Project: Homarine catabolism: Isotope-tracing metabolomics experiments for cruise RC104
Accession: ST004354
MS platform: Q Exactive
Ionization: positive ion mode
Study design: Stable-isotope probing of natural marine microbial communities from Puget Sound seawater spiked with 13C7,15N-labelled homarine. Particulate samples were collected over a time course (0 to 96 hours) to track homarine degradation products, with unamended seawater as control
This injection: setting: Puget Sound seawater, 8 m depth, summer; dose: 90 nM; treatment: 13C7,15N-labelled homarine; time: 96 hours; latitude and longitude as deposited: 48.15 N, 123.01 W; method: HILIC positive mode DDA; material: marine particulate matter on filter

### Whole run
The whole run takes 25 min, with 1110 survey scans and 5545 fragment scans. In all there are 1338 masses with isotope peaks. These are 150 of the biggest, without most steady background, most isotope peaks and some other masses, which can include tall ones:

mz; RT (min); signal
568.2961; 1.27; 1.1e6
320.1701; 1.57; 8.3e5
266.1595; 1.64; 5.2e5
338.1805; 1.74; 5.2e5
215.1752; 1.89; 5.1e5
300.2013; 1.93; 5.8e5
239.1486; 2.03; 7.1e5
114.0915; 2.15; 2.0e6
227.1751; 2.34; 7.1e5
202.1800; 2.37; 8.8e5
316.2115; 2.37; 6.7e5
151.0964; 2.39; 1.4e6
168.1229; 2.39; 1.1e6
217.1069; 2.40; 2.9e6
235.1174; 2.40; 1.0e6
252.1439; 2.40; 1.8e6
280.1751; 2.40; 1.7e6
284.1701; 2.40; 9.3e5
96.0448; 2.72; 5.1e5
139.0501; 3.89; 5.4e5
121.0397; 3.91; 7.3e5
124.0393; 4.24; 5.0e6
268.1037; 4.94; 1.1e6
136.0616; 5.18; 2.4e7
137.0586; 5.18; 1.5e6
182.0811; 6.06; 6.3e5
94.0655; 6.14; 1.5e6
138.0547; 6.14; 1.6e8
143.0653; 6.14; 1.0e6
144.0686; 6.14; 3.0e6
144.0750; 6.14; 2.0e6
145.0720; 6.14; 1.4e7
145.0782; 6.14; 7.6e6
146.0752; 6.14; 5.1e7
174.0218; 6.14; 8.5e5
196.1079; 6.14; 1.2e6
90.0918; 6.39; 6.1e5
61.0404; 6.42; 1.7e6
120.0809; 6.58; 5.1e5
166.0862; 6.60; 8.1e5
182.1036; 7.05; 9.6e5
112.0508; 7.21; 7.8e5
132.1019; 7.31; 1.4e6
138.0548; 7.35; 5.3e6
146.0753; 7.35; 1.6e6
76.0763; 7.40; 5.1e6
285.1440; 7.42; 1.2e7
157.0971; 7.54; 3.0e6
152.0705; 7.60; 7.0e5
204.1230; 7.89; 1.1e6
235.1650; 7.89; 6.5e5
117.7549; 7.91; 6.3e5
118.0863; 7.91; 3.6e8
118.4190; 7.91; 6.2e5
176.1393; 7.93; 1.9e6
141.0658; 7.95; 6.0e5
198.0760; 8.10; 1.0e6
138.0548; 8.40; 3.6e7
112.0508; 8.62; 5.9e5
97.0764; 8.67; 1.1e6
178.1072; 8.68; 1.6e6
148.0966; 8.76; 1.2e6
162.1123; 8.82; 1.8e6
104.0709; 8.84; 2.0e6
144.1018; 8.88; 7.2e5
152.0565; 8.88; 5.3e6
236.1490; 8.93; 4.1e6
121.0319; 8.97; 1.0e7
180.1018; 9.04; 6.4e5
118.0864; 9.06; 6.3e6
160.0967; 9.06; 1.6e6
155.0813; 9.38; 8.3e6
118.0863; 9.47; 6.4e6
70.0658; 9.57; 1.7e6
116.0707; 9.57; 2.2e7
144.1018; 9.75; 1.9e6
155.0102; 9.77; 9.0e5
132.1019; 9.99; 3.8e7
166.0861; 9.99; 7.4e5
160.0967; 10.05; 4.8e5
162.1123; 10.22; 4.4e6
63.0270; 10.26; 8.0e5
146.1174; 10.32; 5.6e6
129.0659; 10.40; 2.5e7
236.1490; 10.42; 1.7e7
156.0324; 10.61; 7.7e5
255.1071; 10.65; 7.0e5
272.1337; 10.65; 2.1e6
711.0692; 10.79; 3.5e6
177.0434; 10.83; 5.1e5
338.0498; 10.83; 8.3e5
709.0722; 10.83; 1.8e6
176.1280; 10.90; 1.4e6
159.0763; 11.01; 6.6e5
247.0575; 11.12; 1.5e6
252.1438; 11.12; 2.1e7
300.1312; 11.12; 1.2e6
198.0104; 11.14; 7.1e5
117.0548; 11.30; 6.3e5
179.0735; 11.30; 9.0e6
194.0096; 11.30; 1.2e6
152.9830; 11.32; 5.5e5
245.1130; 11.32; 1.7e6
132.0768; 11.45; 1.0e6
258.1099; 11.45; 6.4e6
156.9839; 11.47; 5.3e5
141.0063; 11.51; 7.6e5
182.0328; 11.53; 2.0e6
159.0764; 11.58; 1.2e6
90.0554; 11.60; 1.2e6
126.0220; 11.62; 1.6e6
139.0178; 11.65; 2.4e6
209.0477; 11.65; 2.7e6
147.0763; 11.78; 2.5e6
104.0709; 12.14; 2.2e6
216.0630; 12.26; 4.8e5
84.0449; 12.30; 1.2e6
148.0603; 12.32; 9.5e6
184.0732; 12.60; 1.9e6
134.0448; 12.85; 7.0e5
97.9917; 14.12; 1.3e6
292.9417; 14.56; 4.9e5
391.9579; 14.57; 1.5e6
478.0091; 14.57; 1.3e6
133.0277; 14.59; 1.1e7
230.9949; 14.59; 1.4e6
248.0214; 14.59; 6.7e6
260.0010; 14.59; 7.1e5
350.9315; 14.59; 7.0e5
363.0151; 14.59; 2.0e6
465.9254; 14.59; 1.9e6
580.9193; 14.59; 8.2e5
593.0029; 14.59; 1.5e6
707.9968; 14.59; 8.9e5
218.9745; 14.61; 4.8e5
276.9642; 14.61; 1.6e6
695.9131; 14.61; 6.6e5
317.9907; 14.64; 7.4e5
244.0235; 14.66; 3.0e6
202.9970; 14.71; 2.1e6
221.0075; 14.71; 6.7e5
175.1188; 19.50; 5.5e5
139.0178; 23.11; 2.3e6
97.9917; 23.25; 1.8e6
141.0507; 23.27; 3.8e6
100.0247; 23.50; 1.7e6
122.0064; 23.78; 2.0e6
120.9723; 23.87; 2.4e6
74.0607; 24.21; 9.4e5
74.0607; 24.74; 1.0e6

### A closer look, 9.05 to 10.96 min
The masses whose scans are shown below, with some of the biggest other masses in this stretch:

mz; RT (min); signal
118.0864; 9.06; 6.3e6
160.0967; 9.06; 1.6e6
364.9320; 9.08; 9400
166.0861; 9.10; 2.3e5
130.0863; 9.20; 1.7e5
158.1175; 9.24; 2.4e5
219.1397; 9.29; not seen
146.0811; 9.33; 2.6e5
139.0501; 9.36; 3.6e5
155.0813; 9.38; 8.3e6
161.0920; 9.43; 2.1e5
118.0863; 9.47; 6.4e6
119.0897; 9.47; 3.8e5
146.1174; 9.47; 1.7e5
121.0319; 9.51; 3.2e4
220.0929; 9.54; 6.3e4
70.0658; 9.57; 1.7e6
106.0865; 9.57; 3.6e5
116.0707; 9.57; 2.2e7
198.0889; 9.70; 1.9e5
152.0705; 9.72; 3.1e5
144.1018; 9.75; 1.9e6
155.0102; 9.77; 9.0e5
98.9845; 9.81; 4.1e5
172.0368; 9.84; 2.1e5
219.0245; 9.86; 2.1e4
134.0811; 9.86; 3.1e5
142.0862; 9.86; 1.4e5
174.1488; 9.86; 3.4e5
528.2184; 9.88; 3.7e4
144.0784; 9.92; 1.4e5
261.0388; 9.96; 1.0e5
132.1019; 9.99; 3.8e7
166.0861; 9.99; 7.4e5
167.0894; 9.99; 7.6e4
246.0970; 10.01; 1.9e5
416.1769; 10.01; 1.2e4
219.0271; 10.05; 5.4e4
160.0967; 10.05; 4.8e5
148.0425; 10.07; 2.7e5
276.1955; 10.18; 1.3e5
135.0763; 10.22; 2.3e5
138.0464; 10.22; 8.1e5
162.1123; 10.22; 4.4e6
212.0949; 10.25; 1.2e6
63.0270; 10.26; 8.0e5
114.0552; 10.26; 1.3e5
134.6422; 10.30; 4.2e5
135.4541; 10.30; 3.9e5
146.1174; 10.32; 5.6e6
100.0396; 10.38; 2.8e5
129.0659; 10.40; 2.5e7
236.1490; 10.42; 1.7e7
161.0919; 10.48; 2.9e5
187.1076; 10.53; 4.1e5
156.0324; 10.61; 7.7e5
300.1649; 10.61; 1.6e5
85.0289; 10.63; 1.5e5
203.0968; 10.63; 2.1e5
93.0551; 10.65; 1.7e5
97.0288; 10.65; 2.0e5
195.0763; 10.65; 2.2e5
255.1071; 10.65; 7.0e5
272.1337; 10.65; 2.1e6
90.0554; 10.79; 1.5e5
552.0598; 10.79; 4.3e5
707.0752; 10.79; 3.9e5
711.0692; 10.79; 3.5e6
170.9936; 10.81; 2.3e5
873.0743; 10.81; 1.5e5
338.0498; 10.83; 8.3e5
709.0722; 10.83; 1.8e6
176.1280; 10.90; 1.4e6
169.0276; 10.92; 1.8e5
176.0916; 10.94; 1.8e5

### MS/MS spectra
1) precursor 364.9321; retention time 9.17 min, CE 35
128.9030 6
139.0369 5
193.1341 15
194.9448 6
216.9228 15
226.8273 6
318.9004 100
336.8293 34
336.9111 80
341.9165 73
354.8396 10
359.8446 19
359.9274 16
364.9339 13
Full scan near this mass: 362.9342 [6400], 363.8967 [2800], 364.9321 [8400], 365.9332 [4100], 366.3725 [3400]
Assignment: Reads as inorganic or metal-containing ion.

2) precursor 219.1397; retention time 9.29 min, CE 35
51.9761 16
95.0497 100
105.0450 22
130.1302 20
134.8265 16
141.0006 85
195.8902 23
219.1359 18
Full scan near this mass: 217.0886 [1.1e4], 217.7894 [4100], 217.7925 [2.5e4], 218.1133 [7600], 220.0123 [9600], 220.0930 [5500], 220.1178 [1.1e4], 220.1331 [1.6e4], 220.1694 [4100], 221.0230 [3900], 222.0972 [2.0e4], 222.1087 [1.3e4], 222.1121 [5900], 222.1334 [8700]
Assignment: By mass alone: 95.0497 C6H7O+.

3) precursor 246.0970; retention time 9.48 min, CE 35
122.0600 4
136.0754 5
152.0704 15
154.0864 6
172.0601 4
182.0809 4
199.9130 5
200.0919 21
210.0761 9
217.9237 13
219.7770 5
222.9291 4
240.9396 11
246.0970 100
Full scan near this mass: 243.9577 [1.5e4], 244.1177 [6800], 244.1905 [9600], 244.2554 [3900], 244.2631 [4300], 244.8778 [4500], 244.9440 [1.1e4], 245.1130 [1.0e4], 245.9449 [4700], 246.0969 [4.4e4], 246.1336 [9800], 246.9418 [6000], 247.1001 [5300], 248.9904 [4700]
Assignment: C10H16NO6+; most likely C10H15NO6 as [M+H]+. No structure assigned. Class: Carboxylic acids and derivatives.
Structure candidates for C10H15NO6 [M+H]+, most likely first:
- Mycosporine glycine, COC1=C(NCC(=O)O)CC(O)(CO)CC1=O 0.30
- something else 0.70
Peak formulas, by exact mass:
- m/z 246.0970 precursor
- m/z 210.0761 C10H12NO4+ (2 H2O lost)
- m/z 200.0919 C9H14NO4+ (CH2O2 lost)
- m/z 182.0809 C9H12NO3+ (CH2O2 + H2O lost)
- m/z 172.0601 C7H10NO4+ (C3H6O2 lost)
- m/z 154.0864 C8H12NO2+ (C2H4O4 lost)
- m/z 152.0704 C8H10NO2+ (C2H6O4 lost)
- m/z 136.0754 C8H10NO+
- m/z 122.0600 C7H8NO+

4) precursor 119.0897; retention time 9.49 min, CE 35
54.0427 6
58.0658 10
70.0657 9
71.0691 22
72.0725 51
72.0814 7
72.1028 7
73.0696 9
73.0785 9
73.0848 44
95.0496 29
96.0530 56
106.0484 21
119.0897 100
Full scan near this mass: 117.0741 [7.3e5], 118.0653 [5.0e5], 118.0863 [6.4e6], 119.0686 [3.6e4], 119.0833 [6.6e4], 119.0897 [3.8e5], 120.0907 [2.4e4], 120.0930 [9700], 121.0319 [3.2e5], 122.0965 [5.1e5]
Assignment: Neutral losses: CH2O2 to 73.0848.

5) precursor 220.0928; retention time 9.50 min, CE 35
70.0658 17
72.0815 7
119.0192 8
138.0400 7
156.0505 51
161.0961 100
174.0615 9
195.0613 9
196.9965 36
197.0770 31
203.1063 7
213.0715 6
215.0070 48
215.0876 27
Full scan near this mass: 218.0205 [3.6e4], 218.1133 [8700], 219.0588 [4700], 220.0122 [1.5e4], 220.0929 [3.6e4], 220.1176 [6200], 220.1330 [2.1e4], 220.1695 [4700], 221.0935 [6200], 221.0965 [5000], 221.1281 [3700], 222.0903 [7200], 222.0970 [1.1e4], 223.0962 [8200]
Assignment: By mass alone: 161.0961 C11H13O+. The spectrum may be mixed.

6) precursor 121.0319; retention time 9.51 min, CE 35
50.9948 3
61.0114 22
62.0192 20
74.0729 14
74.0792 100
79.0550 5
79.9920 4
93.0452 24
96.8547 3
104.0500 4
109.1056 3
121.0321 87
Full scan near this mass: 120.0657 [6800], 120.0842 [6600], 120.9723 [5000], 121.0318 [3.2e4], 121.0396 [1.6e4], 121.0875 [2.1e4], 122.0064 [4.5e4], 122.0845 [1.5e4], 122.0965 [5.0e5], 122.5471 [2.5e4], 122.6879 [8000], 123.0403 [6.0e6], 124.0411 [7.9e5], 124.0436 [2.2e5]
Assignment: No confident match or formula. The spectrum may be mixed.

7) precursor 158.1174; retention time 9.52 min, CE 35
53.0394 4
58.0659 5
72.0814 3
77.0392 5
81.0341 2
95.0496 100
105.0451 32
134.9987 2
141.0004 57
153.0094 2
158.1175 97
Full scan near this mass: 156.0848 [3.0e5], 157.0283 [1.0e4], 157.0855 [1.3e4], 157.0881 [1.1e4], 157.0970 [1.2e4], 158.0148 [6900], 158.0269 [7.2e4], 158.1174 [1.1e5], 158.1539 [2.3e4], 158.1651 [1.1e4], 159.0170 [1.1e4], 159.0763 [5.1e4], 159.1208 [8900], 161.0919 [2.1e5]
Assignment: Composition C8H16NO2+; not identified further.
Peak formulas, by exact mass:
- m/z 158.1175 precursor
- m/z 95.0496 C6H7O+
- m/z 77.0392 C6H5+
- m/z 58.0659 C3H8N+

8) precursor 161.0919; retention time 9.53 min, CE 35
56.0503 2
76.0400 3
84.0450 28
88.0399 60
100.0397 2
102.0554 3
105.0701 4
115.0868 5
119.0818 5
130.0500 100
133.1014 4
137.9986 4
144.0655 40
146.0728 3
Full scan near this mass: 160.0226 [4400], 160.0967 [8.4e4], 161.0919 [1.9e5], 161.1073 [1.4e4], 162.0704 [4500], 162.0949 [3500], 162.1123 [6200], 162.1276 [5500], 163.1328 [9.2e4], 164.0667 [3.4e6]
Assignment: C6H13N2O3+; most likely C6H12N2O3 as [M+H]+. No structure assigned. Class: Carboxylic acids and derivatives.
Structure candidates for C6H12N2O3 [M+H]+, most likely first:
- 2-acetamido-3-(methylamino)propanoic acid, CNCC(NC(C)=O)C(=O)O (in silico) 0.14
- something else 0.86
Peak formulas, by exact mass:
- m/z 144.0655 C6H10NO3+ (NH3 lost)
- m/z 130.0500 C5H8NO3+ (CH5N lost)
- m/z 119.0818 C4H11N2O2+ (C2H2O lost)
- m/z 115.0868 C5H11N2O+ (CH2O2 lost)
- m/z 88.0399 C3H6NO2+ (C3H7NO lost)
- m/z 84.0450 C4H6NO+ (C2H7NO2 lost)

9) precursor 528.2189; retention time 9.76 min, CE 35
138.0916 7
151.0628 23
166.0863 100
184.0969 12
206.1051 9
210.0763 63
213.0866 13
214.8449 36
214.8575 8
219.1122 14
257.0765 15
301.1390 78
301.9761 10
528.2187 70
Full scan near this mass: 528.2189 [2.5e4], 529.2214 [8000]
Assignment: By mass alone: 138.0916 C8H12NO+.

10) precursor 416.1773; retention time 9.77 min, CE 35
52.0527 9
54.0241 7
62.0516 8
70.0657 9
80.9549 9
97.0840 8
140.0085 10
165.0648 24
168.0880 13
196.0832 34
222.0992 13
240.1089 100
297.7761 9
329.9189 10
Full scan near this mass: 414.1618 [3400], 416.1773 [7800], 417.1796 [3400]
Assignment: By mass alone: 168.0880 C6H10N5O+, 70.0657 C4H8N+.

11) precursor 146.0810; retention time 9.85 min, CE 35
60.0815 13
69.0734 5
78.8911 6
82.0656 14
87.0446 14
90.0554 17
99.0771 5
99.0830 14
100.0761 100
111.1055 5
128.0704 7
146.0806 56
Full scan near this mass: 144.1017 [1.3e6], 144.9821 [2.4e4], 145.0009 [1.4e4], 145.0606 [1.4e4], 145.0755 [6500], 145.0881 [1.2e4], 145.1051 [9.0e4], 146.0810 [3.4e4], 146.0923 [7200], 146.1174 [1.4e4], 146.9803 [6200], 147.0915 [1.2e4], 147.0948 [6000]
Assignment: C6H12NO3+; most likely C6H11NO3 as [M+H]+. No structure assigned. Class: Carboxylic acids and derivatives.
Structure candidates for C6H11NO3 [M+H]+, most likely first:
- CN1CC(O)CC1C(=O)O 0.11
- O=C(O)C1CCC(O)CN1 0.03
- something else 0.86
Peak formulas, by exact mass:
- m/z 146.0806 precursor
- m/z 128.0704 C6H10NO2+ (H2O lost)
- m/z 100.0761 C5H10NO+ (CH2O2 lost)
- m/z 90.0554 C3H8NO2+ (C3H4O lost)
- m/z 87.0446 C4H7O2+ (C2H5NO lost)
- m/z 82.0656 C5H8N+ (CH2O2 + H2O lost)
- m/z 60.0815 C3H10N+ (C3H2O3 lost)

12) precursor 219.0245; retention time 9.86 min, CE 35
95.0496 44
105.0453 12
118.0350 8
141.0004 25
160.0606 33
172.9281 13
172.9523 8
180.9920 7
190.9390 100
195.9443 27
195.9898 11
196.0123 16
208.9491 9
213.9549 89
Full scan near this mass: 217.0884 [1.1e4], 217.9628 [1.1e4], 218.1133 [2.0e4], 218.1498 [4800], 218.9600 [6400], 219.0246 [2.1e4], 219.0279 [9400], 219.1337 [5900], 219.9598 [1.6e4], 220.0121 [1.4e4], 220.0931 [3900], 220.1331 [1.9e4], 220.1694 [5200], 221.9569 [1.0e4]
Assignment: By mass alone: 105.0453 C6H5N2+. The spectrum may be mixed.

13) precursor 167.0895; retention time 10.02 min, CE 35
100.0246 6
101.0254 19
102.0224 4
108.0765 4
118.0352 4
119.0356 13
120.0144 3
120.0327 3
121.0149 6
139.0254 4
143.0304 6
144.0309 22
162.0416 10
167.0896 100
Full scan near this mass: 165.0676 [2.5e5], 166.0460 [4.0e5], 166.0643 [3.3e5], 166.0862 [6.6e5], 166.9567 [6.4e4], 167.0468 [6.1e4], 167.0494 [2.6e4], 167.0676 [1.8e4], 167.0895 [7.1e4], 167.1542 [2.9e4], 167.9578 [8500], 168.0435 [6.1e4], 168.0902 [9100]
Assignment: Ion formula probably C9H12NO2+. What was isolated is the M+1 isotope of that ion. The spectrum may be mixed.

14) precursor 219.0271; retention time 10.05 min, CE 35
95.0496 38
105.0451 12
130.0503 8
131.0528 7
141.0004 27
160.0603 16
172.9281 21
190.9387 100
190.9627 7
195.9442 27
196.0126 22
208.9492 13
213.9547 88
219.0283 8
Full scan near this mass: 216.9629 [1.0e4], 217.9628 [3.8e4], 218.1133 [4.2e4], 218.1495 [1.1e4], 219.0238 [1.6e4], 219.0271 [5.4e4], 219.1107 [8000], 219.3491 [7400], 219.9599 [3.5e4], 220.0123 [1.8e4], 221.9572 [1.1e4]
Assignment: By mass alone: 130.0503 C5H8NO3+, 95.0496 C6H7O+.

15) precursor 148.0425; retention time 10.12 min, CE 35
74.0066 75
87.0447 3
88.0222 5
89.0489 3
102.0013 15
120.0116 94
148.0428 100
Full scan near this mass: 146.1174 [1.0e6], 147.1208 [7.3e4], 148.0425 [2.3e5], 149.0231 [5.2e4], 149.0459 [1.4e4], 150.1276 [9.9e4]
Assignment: Composition C5H10NO2S+; not identified further. Class: Carboxylic acids and derivatives.
Peak formulas, by exact mass:
- m/z 148.0428 precursor
- m/z 120.0116 C3H6NO2S+ (C2H4 lost)
- m/z 102.0013 C3H4NOS+ (C2H6O lost)
- m/z 88.0222 C3H6NS+ (C2H4O2 lost)
- m/z 74.0066 C2H4NS+ (C3H6O2 lost)

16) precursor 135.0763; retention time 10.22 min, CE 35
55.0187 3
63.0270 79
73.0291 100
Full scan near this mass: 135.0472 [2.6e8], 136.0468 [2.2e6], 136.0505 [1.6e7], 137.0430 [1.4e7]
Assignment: Composition C4H11N2O3+; not identified further.
Peak formulas, by exact mass:
- m/z 73.0291 C3H5O2+ (CH6N2O lost)

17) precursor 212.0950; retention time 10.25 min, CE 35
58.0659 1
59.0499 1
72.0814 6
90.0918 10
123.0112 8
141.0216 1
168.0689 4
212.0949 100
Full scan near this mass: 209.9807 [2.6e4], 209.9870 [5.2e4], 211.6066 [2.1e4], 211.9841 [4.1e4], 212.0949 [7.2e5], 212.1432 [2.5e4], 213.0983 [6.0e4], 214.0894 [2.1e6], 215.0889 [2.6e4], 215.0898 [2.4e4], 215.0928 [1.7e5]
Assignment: Composition C7H18NO4S+; not identified further. Class: Organic sulfonic acids and derivatives.
Peak formulas, by exact mass:
- m/z 212.0949 precursor
- m/z 168.0689 C5H14NO3S+ (C2H4O lost)
- m/z 141.0216 C3H9O4S+ (C4H9N lost)
- m/z 123.0112 C3H7O3S+ (C4H11NO lost)
- m/z 90.0918 C4H12NO+
- m/z 72.0814 C4H10N+
- m/z 59.0499 C3H7O+
- m/z 58.0659 C3H8N+

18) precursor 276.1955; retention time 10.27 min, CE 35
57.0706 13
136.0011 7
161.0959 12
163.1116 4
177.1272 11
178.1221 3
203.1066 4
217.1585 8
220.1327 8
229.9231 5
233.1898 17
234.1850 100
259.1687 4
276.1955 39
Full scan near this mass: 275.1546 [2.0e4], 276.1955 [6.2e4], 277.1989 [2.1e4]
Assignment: Composition C17H26NO2+; not identified further.
Structure candidates for C17H25NO2 [M+H]+, most likely first:
- CC(C)(C)c1cc(C2CC(=O)N2)cc(C(C)(C)C)c1O (in silico) 0.10
- 3-(3,5-ditert-butyl-2-hydroxyphenyl)prop-2-enamide, CC(C)(C)c1cc(C=CC(N)=O)c(O)c(C(C)(C)C)c1 0.03
- something else 0.87
Peak formulas, by exact mass:
- m/z 276.1955 precursor
- m/z 234.1850 C15H24NO+ (C2H2O lost)
- m/z 233.1898 C16H25O+ (HNCO lost)
- m/z 217.1585 C15H21O+ (C2H5NO lost)
- m/z 177.1272 C12H17O+ (C5H9NO lost)
- m/z 161.0959 C11H13O+
- m/z 57.0706 C4H9+

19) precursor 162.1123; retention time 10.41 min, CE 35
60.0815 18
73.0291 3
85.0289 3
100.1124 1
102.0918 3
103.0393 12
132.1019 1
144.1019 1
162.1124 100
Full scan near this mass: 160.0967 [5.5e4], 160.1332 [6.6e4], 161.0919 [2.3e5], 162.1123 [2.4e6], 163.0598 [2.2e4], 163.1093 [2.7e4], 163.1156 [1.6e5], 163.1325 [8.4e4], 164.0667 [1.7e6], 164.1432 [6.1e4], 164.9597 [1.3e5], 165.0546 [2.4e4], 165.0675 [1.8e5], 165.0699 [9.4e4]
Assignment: Composition C7H16NO3+; not identified further.
Peak formulas, by exact mass:
- m/z 162.1124 precursor
- m/z 132.1019 C6H14NO2+ (CH2O lost)
- m/z 103.0393 C4H7O3+ (C3H9N lost)
- m/z 102.0918 C5H12NO+ (C2H4O2 lost)
- m/z 85.0289 C4H5O2+
- m/z 73.0291 C3H5O2+ (C4H11NO lost)
- m/z 60.0815 C3H10N+

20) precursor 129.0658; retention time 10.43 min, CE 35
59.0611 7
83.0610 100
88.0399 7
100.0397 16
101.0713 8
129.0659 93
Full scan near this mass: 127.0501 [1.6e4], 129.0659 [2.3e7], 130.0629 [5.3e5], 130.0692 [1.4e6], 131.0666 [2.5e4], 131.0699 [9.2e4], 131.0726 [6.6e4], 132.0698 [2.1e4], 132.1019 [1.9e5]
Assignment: C5H9N2O2+; most likely C5H8N2O2 as [M+H]+. No structure assigned. Class: Carboxylic acids and derivatives.
Structure candidates for C5H8N2O2 [M+H]+, most likely first:
- 1,2,5,6-tetrahydropyrimidine-6-carboxylic acid, O=C(O)C1CC=NCN1 0.10
- 1,2,3,6-tetrahydropyrazine-2-carboxylic acid, O=C(O)C1CN=CCN1 0.08
- something else 0.82
Peak formulas, by exact mass:
- m/z 129.0659 precursor
- m/z 101.0713 C4H9N2O+ (CO lost)
- m/z 100.0397 C4H6NO2+ (CH3N lost)
- m/z 88.0399 C3H6NO2+ (C2H3N lost)
- m/z 83.0610 C4H7N2+ (CH2O2 lost)
- m/z 59.0611 C2H7N2+ (C3H2O2 lost)

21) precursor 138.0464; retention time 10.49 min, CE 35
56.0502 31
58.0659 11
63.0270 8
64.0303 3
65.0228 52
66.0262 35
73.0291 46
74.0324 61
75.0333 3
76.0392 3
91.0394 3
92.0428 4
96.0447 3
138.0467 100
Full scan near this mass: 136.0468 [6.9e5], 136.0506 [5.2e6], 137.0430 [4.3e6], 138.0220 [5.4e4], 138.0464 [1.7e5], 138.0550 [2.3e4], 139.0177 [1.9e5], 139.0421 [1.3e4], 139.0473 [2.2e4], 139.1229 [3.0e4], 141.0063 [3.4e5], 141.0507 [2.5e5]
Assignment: By mass alone: 76.0392 C2H6NO2+.

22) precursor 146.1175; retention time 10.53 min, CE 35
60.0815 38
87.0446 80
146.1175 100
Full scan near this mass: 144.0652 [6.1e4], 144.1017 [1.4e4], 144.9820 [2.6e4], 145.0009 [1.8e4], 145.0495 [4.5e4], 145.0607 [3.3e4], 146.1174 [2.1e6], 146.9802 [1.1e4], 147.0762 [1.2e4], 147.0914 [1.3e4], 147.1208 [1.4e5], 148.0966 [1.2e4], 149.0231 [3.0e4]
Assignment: Composition C7H16NO2+; not identified further.
Peak formulas, by exact mass:
- m/z 146.1175 precursor
- m/z 87.0446 C4H7O2+ (C3H9N lost)
- m/z 60.0815 C3H10N+ (C4H6O2 lost)

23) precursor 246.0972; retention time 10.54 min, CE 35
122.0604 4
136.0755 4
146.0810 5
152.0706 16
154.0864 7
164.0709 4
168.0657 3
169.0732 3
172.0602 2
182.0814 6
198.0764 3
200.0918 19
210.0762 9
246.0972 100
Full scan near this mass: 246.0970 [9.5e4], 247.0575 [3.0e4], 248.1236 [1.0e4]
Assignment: [M+H]+ of C10H15NO6; best candidate, uncertain: Mycosporine glycine, COC1=C(NCC(=O)O)CC(O)(CO)CC1=O. Class: Carboxylic acids and derivatives.
Structure candidates for C10H15NO6 [M+H]+, most likely first:
- Mycosporine glycine, COC1=C(NCC(=O)O)CC(O)(CO)CC1=O 0.52
- something else 0.48
Peak formulas, by exact mass:
- m/z 246.0972 precursor
- m/z 210.0762 C10H12NO4+ (2 H2O lost)
- m/z 200.0918 C9H14NO4+ (CH2O2 lost)
- m/z 198.0764 C9H12NO4+ (CH4O2 lost)
- m/z 182.0814 C9H12NO3+ (CH2O2 + H2O lost)
- m/z 172.0602 C7H10NO4+ (C3H6O2 lost)
- m/z 169.0732 C8H11NO3+•
- m/z 168.0657 C8H10NO3+ (C2H6O3 lost)
- m/z 164.0709 C9H10NO2+
- m/z 154.0864 C8H12NO2+ (C2H4O4 lost)
- m/z 152.0706 C8H10NO2+ (C2H6O4 lost)
- m/z 146.0810 C6H12NO3+
- m/z 136.0755 C8H10NO+
- m/z 122.0604 C7H8NO+

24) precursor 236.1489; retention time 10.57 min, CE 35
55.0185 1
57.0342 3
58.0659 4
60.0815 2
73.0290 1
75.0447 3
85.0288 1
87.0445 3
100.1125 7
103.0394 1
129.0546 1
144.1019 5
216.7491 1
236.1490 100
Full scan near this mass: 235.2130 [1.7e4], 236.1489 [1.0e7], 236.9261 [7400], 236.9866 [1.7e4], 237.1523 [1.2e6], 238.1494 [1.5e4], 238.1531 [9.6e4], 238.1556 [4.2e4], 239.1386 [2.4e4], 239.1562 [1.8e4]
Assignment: Composition C10H22NO5+; not identified further.
Peak formulas, by exact mass:
- m/z 236.1490 precursor
- m/z 144.1019 C7H14NO2+ (C3H8O3 lost)
- m/z 129.0546 C6H9O3+
- m/z 103.0394 C4H7O3+
- m/z 100.1125 C6H14N+
- m/z 87.0445 C4H7O2+
- m/z 85.0288 C4H5O2+
- m/z 75.0447 C3H7O2+
- m/z 73.0290 C3H5O2+
- m/z 60.0815 C3H10N+
- m/z 58.0659 C3H8N+
- m/z 57.0342 C3H5O+
- m/z 55.0185 C3H3O+

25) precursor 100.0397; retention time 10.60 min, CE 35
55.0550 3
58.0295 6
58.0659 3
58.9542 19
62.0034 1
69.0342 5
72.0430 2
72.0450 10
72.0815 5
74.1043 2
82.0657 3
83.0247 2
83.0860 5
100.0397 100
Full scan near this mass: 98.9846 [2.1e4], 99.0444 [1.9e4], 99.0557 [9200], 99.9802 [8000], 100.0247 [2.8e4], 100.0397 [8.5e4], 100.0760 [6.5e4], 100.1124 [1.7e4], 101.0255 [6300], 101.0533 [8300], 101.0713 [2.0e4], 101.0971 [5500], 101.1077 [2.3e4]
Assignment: Appears at about the same time as scan 20, which has this ion among its fragments, so it may be a piece broken off in the ion source. From this scan alone: Neutral losses: CO to 72.0450, C2H2O to 58.0295. By mass alone: 72.0450 C3H6NO+, 69.0342 C4H5O+. The spectrum may be mixed.

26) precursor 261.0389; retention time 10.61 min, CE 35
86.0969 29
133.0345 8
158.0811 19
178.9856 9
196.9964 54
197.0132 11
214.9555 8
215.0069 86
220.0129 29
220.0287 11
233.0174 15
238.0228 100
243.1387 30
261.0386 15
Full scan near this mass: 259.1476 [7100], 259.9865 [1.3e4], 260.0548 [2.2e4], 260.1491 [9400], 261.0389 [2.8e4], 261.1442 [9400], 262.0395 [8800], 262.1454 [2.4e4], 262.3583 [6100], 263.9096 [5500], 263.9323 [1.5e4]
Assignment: Not annotated.

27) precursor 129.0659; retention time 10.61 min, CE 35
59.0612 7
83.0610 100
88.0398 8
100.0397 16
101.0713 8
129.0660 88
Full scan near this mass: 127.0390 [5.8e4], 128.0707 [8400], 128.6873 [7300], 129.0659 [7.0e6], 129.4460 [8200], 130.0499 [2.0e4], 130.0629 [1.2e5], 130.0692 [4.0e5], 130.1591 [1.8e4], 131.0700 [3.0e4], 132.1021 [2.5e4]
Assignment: C5H9N2O2+; most likely C5H8N2O2 as [M+H]+. No structure assigned. Class: Carboxylic acids and derivatives.
Structure candidates for C5H8N2O2 [M+H]+, most likely first:
- 1,2,5,6-tetrahydropyrimidine-6-carboxylic acid, O=C(O)C1CC=NCN1 0.10
- 1,2,3,6-tetrahydropyrazine-2-carboxylic acid, O=C(O)C1CN=CCN1 0.08
- something else 0.82
Peak formulas, by exact mass:
- m/z 129.0660 precursor
- m/z 101.0713 C4H9N2O+ (CO lost)
- m/z 100.0397 C4H6NO2+ (CH3N lost)
- m/z 88.0398 C3H6NO2+ (C2H3N lost)
- m/z 83.0610 C4H7N2+ (CH2O2 lost)
- m/z 59.0612 C2H7N2+ (C3H2O2 lost)

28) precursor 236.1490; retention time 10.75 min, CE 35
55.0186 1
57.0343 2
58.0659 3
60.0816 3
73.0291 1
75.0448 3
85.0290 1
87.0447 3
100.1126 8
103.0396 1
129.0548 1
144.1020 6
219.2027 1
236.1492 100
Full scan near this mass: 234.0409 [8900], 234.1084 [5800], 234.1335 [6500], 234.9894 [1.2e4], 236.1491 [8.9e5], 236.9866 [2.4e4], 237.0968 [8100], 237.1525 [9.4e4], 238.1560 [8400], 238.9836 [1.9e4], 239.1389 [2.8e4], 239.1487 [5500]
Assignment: Composition C10H22NO5+; not identified further.
Peak formulas, by exact mass:
- m/z 236.1492 precursor
- m/z 144.1020 C7H14NO2+ (C3H8O3 lost)
- m/z 129.0548 C6H9O3+
- m/z 103.0396 C4H7O3+
- m/z 100.1126 C6H14N+
- m/z 87.0447 C4H7O2+
- m/z 85.0290 C4H5O2+
- m/z 75.0448 C3H7O2+
- m/z 73.0291 C3H5O2+
- m/z 60.0816 C3H10N+
- m/z 58.0659 C3H8N+
- m/z 57.0343 C3H5O+
- m/z 55.0186 C3H3O+

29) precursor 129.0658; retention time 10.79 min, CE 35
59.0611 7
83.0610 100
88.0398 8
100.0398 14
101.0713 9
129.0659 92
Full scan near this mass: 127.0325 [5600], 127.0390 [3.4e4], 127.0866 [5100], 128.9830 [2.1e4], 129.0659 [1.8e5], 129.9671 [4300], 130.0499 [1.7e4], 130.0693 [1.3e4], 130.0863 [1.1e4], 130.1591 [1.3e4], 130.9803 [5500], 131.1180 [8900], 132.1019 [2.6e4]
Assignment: C5H9N2O2+; most likely C5H8N2O2 as [M+H]+. No structure assigned. Class: Carboxylic acids and derivatives.
Structure candidates for C5H8N2O2 [M+H]+, most likely first:
- 1,2,5,6-tetrahydropyrimidine-6-carboxylic acid, O=C(O)C1CC=NCN1 0.10
- 1,2,3,6-tetrahydropyrazine-2-carboxylic acid, O=C(O)C1CN=CCN1 0.08
- something else 0.82
Peak formulas, by exact mass:
- m/z 129.0659 precursor
- m/z 101.0713 C4H9N2O+ (CO lost)
- m/z 100.0398 C4H6NO2+ (CH3N lost)
- m/z 88.0398 C3H6NO2+ (C2H3N lost)
- m/z 83.0610 C4H7N2+ (CH2O2 lost)
- m/z 59.0611 C2H7N2+ (C3H2O2 lost)

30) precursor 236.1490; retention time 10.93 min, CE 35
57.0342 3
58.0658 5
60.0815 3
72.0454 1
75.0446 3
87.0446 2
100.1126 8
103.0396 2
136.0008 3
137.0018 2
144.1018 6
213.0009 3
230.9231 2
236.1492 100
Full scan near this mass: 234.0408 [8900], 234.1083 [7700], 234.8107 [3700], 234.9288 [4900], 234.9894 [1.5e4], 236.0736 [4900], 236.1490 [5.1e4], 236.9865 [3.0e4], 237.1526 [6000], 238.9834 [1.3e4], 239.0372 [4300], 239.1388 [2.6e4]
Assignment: Composition C10H22NO5+; not identified further.
Peak formulas, by exact mass:
- m/z 236.1492 precursor
- m/z 144.1018 C7H14NO2+ (C3H8O3 lost)
- m/z 103.0396 C4H7O3+
- m/z 100.1126 C6H14N+
- m/z 87.0446 C4H7O2+
- m/z 75.0446 C3H7O2+
- m/z 72.0454 C3H6NO+
- m/z 60.0815 C3H10N+
- m/z 58.0658 C3H8N+
- m/z 57.0342 C3H5O+

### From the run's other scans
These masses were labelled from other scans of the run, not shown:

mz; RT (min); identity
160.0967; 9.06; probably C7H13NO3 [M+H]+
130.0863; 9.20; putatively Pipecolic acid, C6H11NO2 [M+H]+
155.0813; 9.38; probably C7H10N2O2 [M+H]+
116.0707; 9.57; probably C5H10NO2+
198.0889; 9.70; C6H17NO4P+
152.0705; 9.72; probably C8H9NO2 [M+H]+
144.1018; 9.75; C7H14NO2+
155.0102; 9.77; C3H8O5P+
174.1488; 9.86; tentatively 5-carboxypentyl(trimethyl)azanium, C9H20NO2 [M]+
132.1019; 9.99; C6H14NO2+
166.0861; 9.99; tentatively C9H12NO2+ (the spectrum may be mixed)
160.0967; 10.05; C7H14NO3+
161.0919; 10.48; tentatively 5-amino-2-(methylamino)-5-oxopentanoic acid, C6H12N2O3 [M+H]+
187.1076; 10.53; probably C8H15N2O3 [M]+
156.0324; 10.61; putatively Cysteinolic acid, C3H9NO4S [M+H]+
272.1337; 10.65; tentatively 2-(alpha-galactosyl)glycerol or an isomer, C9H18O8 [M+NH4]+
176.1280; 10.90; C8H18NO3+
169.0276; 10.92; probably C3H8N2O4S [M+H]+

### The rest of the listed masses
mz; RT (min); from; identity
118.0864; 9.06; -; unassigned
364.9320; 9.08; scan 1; probably an inorganic or metal-containing ion
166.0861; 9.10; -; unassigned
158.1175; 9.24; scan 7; C8H16NO2+
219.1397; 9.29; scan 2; unassigned
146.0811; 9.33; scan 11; probably C6H11NO3 [M+H]+
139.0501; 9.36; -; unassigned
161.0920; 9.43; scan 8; probably C6H12N2O3 [M+H]+
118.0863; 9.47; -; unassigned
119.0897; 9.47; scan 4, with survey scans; probably an isotope peak of 118.0863
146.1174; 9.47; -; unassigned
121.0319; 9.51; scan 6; unassigned
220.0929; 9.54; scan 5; unassigned
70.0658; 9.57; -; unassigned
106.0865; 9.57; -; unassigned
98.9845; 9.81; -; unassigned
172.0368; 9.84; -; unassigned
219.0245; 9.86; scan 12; unassigned
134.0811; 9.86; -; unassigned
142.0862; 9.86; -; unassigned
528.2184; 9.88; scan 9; unassigned
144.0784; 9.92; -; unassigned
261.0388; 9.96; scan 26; unassigned
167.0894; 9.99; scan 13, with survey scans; probably an isotope peak of 166.0861
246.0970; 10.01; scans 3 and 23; tentatively Mycosporine glycine, C10H15NO6 [M+H]+
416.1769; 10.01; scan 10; unassigned
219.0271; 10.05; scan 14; unassigned
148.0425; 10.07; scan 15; C5H10NO2S+
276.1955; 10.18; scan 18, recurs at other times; C17H26NO2+ (perhaps background, or a peak's tail)
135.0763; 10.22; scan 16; C4H11N2O3+
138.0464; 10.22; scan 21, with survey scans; probably an isotope peak of 135.0472
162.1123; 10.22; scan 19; C7H16NO3+
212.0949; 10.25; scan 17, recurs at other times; C7H18NO4S+ (perhaps background, or a peak's tail)
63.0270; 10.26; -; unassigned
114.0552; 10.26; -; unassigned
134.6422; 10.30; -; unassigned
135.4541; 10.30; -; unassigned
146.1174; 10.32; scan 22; C7H16NO2+
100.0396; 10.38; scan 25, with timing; probably an in-source fragment of the molecule that gives 129.0659 (C5H8N2O2)
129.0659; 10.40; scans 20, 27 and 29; probably C5H8N2O2 [M+H]+
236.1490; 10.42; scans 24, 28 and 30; C10H22NO5+
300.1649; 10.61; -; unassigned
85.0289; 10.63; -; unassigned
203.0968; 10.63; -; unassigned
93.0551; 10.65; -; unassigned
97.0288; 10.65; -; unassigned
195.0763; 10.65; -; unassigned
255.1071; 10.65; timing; probably [M+H]+ of the molecule that gives 272.1337 (tentatively 2-(alpha-galactosyl)glycerol or an isomer)
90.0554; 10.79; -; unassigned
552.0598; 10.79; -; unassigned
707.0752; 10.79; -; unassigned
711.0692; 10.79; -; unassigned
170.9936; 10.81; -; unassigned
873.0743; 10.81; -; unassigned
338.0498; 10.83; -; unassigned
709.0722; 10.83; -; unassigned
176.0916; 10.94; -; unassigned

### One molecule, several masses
- At 10.40 min, 2 masses probably come from one molecule, C5H8N2O2: 129.0659 [M+H]+ and 100.0396 fragment.
- At 10.65 min, 2 masses probably come from one molecule, tentatively 2-(alpha-galactosyl)glycerol or an isomer (C9H18O8): 272.1337 [M+NH4]+ and 255.1071 [M+H]+.